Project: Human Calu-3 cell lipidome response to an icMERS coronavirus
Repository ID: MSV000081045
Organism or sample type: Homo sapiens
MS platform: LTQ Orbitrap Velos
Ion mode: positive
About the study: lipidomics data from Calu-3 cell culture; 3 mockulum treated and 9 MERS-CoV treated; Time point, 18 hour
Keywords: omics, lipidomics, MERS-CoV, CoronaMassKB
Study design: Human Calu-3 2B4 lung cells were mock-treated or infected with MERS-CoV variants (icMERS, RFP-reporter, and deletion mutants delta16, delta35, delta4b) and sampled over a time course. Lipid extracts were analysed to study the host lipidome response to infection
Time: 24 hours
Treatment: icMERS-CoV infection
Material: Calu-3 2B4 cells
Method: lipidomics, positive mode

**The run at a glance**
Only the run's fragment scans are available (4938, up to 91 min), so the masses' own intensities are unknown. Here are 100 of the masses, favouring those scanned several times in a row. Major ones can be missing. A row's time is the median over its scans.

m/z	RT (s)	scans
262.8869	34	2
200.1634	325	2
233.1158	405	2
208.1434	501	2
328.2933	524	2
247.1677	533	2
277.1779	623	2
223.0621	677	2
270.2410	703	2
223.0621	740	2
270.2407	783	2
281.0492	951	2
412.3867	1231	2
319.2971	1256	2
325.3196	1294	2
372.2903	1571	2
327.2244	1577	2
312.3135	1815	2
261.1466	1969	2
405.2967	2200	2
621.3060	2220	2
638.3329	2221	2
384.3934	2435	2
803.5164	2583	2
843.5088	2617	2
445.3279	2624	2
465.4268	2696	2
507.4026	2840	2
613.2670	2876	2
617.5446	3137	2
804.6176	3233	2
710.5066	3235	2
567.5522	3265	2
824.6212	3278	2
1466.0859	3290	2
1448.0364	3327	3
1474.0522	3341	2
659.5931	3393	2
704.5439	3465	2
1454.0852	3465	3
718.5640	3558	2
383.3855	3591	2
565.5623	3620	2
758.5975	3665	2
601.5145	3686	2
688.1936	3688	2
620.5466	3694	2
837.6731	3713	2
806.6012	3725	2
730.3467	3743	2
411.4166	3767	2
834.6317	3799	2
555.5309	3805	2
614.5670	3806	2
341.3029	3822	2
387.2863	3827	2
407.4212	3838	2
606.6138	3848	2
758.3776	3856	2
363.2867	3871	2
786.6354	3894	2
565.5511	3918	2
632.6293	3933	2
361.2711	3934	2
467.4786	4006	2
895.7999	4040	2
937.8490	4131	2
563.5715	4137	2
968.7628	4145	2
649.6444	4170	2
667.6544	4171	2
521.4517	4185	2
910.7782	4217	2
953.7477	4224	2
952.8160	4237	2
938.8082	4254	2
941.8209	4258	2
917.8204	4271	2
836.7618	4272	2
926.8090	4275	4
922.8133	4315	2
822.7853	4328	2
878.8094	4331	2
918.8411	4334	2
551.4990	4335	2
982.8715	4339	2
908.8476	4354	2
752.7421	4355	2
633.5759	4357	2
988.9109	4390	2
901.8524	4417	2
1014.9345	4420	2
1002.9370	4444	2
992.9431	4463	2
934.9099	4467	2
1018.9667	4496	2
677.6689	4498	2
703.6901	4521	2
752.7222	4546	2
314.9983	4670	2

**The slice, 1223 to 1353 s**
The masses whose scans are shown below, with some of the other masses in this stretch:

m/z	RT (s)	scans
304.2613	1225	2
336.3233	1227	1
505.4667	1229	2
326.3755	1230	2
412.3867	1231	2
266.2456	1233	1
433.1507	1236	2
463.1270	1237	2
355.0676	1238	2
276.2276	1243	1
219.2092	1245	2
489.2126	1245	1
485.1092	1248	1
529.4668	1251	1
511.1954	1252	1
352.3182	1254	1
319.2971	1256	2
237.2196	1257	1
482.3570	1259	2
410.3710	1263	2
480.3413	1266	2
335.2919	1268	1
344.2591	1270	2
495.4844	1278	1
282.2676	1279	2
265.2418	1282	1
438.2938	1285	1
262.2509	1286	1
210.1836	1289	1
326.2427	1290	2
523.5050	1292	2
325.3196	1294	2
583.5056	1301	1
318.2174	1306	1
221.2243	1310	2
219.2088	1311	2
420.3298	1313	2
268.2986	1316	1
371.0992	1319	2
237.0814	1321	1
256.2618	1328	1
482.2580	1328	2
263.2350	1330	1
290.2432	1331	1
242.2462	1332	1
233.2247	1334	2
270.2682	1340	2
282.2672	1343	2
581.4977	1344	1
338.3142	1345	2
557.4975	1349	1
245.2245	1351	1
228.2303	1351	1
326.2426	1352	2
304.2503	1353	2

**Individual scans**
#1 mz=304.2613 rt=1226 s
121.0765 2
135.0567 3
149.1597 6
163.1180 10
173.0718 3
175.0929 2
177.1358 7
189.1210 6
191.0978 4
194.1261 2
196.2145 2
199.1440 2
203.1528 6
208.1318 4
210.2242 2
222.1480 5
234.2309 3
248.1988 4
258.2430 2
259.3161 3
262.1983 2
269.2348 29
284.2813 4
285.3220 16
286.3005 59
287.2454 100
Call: Best ion formula, uncertain: C20H34NO+. Some main peaks are unassigned, so the spectrum may be mixed.

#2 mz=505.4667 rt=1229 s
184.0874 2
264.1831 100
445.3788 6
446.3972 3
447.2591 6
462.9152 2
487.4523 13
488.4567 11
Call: Best ion formula, uncertain: C30H62N2NaO2+. Another ion of the same compound would help confirm this.

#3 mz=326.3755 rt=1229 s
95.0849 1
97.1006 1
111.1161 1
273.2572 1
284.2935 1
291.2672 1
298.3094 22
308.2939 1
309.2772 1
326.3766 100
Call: Best ion formula, uncertain: C22H48N+. This scan alone may not settle the call.

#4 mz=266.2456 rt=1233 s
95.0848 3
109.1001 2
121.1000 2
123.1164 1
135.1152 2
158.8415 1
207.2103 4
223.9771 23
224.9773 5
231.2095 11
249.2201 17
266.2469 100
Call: Composition C17H32NO+; not identified further.
Annotated peaks: 95.0848 = C7H11+; 109.1001 = C8H13+; 121.1000 = C9H13+; 123.1164 = C9H15+; 207.2103 = C15H27+; 231.2095 = C17H27+; 249.2201 = C17H29O+; 266.2469 = C17H32NO+ precursor

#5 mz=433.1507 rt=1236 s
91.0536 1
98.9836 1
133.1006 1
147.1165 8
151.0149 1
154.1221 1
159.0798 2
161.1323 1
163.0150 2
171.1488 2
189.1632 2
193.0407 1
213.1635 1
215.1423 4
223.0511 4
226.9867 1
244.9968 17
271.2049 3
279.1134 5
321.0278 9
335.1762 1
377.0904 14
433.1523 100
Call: Neutral losses: C4H8 to 377.0904. Low-mass fragments fit 171.1488 C9H19N2O+, 161.1323 C12H17+, 154.1221 C9H16NO+, 147.1165 C11H15+. Formula candidates: C24H27NaO4P+ 0.15. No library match.

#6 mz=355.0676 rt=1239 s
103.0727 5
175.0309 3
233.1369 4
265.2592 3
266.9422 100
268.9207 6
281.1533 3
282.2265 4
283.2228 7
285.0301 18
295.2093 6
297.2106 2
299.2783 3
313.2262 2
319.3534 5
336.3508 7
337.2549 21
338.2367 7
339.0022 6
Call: Reads as inorganic or metal-containing ion.

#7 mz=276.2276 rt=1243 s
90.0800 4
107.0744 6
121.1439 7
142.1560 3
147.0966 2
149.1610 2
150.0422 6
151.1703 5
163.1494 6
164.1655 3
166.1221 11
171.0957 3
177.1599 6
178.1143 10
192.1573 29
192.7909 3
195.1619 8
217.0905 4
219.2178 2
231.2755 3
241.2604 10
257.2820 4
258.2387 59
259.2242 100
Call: Composition C16H31NNaO+; not identified further. Another ion of the same compound would help confirm this. Some main peaks are unassigned, so the spectrum may be mixed.

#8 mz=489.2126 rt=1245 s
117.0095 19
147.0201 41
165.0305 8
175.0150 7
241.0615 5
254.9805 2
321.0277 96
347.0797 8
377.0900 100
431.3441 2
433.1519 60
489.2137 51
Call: Neutral losses: C4H8 to 433.1519. Formula candidates: C23H39O7P2+ 0.22. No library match.

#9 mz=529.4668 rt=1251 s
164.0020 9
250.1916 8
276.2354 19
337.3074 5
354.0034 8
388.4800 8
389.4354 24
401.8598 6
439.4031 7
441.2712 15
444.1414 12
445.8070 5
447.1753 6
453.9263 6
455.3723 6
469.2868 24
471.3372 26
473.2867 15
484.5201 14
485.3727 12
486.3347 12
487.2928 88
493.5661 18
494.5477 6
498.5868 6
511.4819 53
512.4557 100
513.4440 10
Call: Best ion formula, uncertain: C32H62N2NaO2+. Another ion of the same compound would help confirm this. Some main peaks are unassigned, so the spectrum may be mixed.

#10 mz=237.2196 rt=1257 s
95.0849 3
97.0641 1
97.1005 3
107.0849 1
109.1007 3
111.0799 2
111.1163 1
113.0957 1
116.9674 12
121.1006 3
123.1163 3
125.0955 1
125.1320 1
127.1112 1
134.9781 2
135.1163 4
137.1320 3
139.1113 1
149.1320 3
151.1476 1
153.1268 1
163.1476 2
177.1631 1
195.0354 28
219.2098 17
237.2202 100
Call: Composition C16H29O+; not identified further.

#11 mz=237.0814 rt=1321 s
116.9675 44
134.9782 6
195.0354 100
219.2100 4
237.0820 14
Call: Reads as inorganic or metal-containing ion.

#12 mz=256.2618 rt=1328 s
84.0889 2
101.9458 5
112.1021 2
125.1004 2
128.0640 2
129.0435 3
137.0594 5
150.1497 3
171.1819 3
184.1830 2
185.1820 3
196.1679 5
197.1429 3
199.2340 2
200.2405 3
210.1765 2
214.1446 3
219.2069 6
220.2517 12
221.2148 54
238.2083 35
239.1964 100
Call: Best ion formula, uncertain: C16H34NO+. Some main peaks are unassigned, so the spectrum may be mixed.

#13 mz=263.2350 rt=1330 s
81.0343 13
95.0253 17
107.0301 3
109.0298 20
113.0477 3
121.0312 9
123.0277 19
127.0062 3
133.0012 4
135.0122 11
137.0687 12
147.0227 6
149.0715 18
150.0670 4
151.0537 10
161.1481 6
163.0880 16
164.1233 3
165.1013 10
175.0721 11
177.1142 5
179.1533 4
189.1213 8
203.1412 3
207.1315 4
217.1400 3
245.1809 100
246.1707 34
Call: Best ion formula, uncertain: C18H31O+. This scan alone may not settle the call. Some main peaks are unassigned, so the spectrum may be mixed.

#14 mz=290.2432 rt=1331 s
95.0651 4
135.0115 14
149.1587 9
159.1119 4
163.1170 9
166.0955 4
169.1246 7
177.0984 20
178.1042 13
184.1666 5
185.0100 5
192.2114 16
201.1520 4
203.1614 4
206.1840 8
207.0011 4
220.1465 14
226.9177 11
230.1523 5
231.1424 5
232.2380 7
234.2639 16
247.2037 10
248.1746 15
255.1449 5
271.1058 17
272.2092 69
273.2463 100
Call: Composition C17H33NNaO+; not identified further. Another ion of the same compound would help confirm this. Some main peaks are unassigned, so the spectrum may be mixed.

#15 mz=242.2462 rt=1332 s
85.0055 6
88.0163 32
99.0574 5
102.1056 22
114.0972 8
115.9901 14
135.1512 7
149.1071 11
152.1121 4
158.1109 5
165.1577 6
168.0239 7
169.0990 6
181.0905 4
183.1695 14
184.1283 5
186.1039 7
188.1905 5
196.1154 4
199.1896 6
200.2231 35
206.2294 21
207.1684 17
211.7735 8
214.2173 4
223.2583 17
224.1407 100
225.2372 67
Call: Best ion formula, uncertain: C15H32NO+. Some main peaks are unassigned, so the spectrum may be mixed.

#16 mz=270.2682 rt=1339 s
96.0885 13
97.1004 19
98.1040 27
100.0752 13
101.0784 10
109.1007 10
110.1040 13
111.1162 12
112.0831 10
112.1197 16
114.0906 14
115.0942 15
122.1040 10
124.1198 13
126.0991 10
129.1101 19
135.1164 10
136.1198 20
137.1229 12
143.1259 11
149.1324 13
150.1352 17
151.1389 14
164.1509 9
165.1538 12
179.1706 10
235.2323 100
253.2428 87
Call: Neutral losses: NH3 to 253.2428, H2O + NH3 to 235.2323. Formula: undetermined. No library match.

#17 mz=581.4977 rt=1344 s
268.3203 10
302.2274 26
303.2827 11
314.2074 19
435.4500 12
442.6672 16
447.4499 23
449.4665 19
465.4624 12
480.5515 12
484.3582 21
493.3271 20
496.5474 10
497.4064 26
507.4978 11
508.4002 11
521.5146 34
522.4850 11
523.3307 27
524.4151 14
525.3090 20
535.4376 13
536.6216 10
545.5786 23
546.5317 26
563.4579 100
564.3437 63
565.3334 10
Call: Best ion formula, uncertain: C36H66N2NaO2+. Another ion of the same compound would help confirm this.

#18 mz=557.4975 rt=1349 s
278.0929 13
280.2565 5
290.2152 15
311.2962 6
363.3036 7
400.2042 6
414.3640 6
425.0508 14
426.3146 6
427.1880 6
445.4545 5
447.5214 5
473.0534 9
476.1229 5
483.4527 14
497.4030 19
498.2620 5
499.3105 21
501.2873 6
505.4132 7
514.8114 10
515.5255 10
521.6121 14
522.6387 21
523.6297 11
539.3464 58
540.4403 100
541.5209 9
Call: Composition C34H66N2NaO2+; not identified further. Another ion of the same compound would help confirm this. Some main peaks are unassigned, so the spectrum may be mixed.

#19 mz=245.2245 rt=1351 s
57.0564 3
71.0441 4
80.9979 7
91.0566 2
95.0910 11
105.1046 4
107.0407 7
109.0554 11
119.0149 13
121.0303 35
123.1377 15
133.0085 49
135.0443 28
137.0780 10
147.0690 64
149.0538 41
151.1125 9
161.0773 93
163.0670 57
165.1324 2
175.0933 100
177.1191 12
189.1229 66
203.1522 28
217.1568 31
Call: Composition C18H29+; not identified further. Another ion of the same compound would help confirm this. Some main peaks are unassigned, so the spectrum may be mixed.

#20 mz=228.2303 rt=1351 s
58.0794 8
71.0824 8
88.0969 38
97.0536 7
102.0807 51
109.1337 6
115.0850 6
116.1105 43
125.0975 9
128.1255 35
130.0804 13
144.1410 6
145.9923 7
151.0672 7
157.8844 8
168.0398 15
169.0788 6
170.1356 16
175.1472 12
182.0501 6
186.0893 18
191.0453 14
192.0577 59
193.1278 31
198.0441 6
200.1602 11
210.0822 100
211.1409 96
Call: Best ion formula, uncertain: C14H30NO+. Some main peaks are unassigned, so the spectrum may be mixed.

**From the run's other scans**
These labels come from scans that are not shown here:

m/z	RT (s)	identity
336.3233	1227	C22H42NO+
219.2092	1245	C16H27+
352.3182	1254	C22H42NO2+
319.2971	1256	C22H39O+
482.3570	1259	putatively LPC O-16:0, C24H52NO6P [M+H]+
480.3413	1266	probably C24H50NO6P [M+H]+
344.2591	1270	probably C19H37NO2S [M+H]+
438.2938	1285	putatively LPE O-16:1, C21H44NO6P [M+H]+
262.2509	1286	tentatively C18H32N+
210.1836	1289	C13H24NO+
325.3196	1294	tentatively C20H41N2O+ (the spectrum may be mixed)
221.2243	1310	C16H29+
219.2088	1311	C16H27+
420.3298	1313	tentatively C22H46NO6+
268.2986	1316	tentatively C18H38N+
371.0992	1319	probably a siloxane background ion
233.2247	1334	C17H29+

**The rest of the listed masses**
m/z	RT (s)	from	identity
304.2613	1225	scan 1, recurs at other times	tentatively C20H34NO+ (the spectrum may be mixed) (perhaps background, or a peak's tail)
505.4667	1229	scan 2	tentatively C30H62N2NaO2+
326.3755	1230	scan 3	tentatively C22H48N+
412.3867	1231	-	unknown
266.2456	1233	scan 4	C17H32NO+
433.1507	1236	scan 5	unknown
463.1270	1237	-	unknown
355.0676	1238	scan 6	probably an inorganic or metal-containing ion
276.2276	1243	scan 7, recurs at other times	probably C16H31NNaO+ (the spectrum may be mixed) (perhaps background, or a peak's tail)
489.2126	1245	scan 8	unknown
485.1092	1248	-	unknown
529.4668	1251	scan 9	tentatively C32H62N2NaO2+ (the spectrum may be mixed)
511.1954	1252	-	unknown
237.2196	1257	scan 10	probably C16H29O+
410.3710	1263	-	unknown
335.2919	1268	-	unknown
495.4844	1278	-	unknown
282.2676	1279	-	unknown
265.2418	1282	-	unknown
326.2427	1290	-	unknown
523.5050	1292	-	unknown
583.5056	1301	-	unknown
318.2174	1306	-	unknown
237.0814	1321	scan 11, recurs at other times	probably an inorganic or metal-containing ion (perhaps background, or a peak's tail)
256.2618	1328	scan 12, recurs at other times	tentatively C16H34NO+ (the spectrum may be mixed) (perhaps background, or a peak's tail)
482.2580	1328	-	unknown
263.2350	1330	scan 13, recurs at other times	tentatively C18H31O+ (the spectrum may be mixed) (perhaps background, or a peak's tail)
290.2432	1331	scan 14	probably C17H33NNaO+ (the spectrum may be mixed)
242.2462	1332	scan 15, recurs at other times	tentatively C15H32NO+ (the spectrum may be mixed) (perhaps background, or a peak's tail)
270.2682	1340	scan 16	unknown
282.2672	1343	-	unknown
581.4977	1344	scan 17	tentatively C36H66N2NaO2+
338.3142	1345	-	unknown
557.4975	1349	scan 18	probably C34H66N2NaO2+ (the spectrum may be mixed)
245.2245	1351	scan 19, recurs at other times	probably C18H29+ (the spectrum may be mixed) (perhaps background, or a peak's tail)
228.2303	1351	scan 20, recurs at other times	tentatively C14H30NO+ (the spectrum may be mixed) (perhaps background, or a peak's tail)
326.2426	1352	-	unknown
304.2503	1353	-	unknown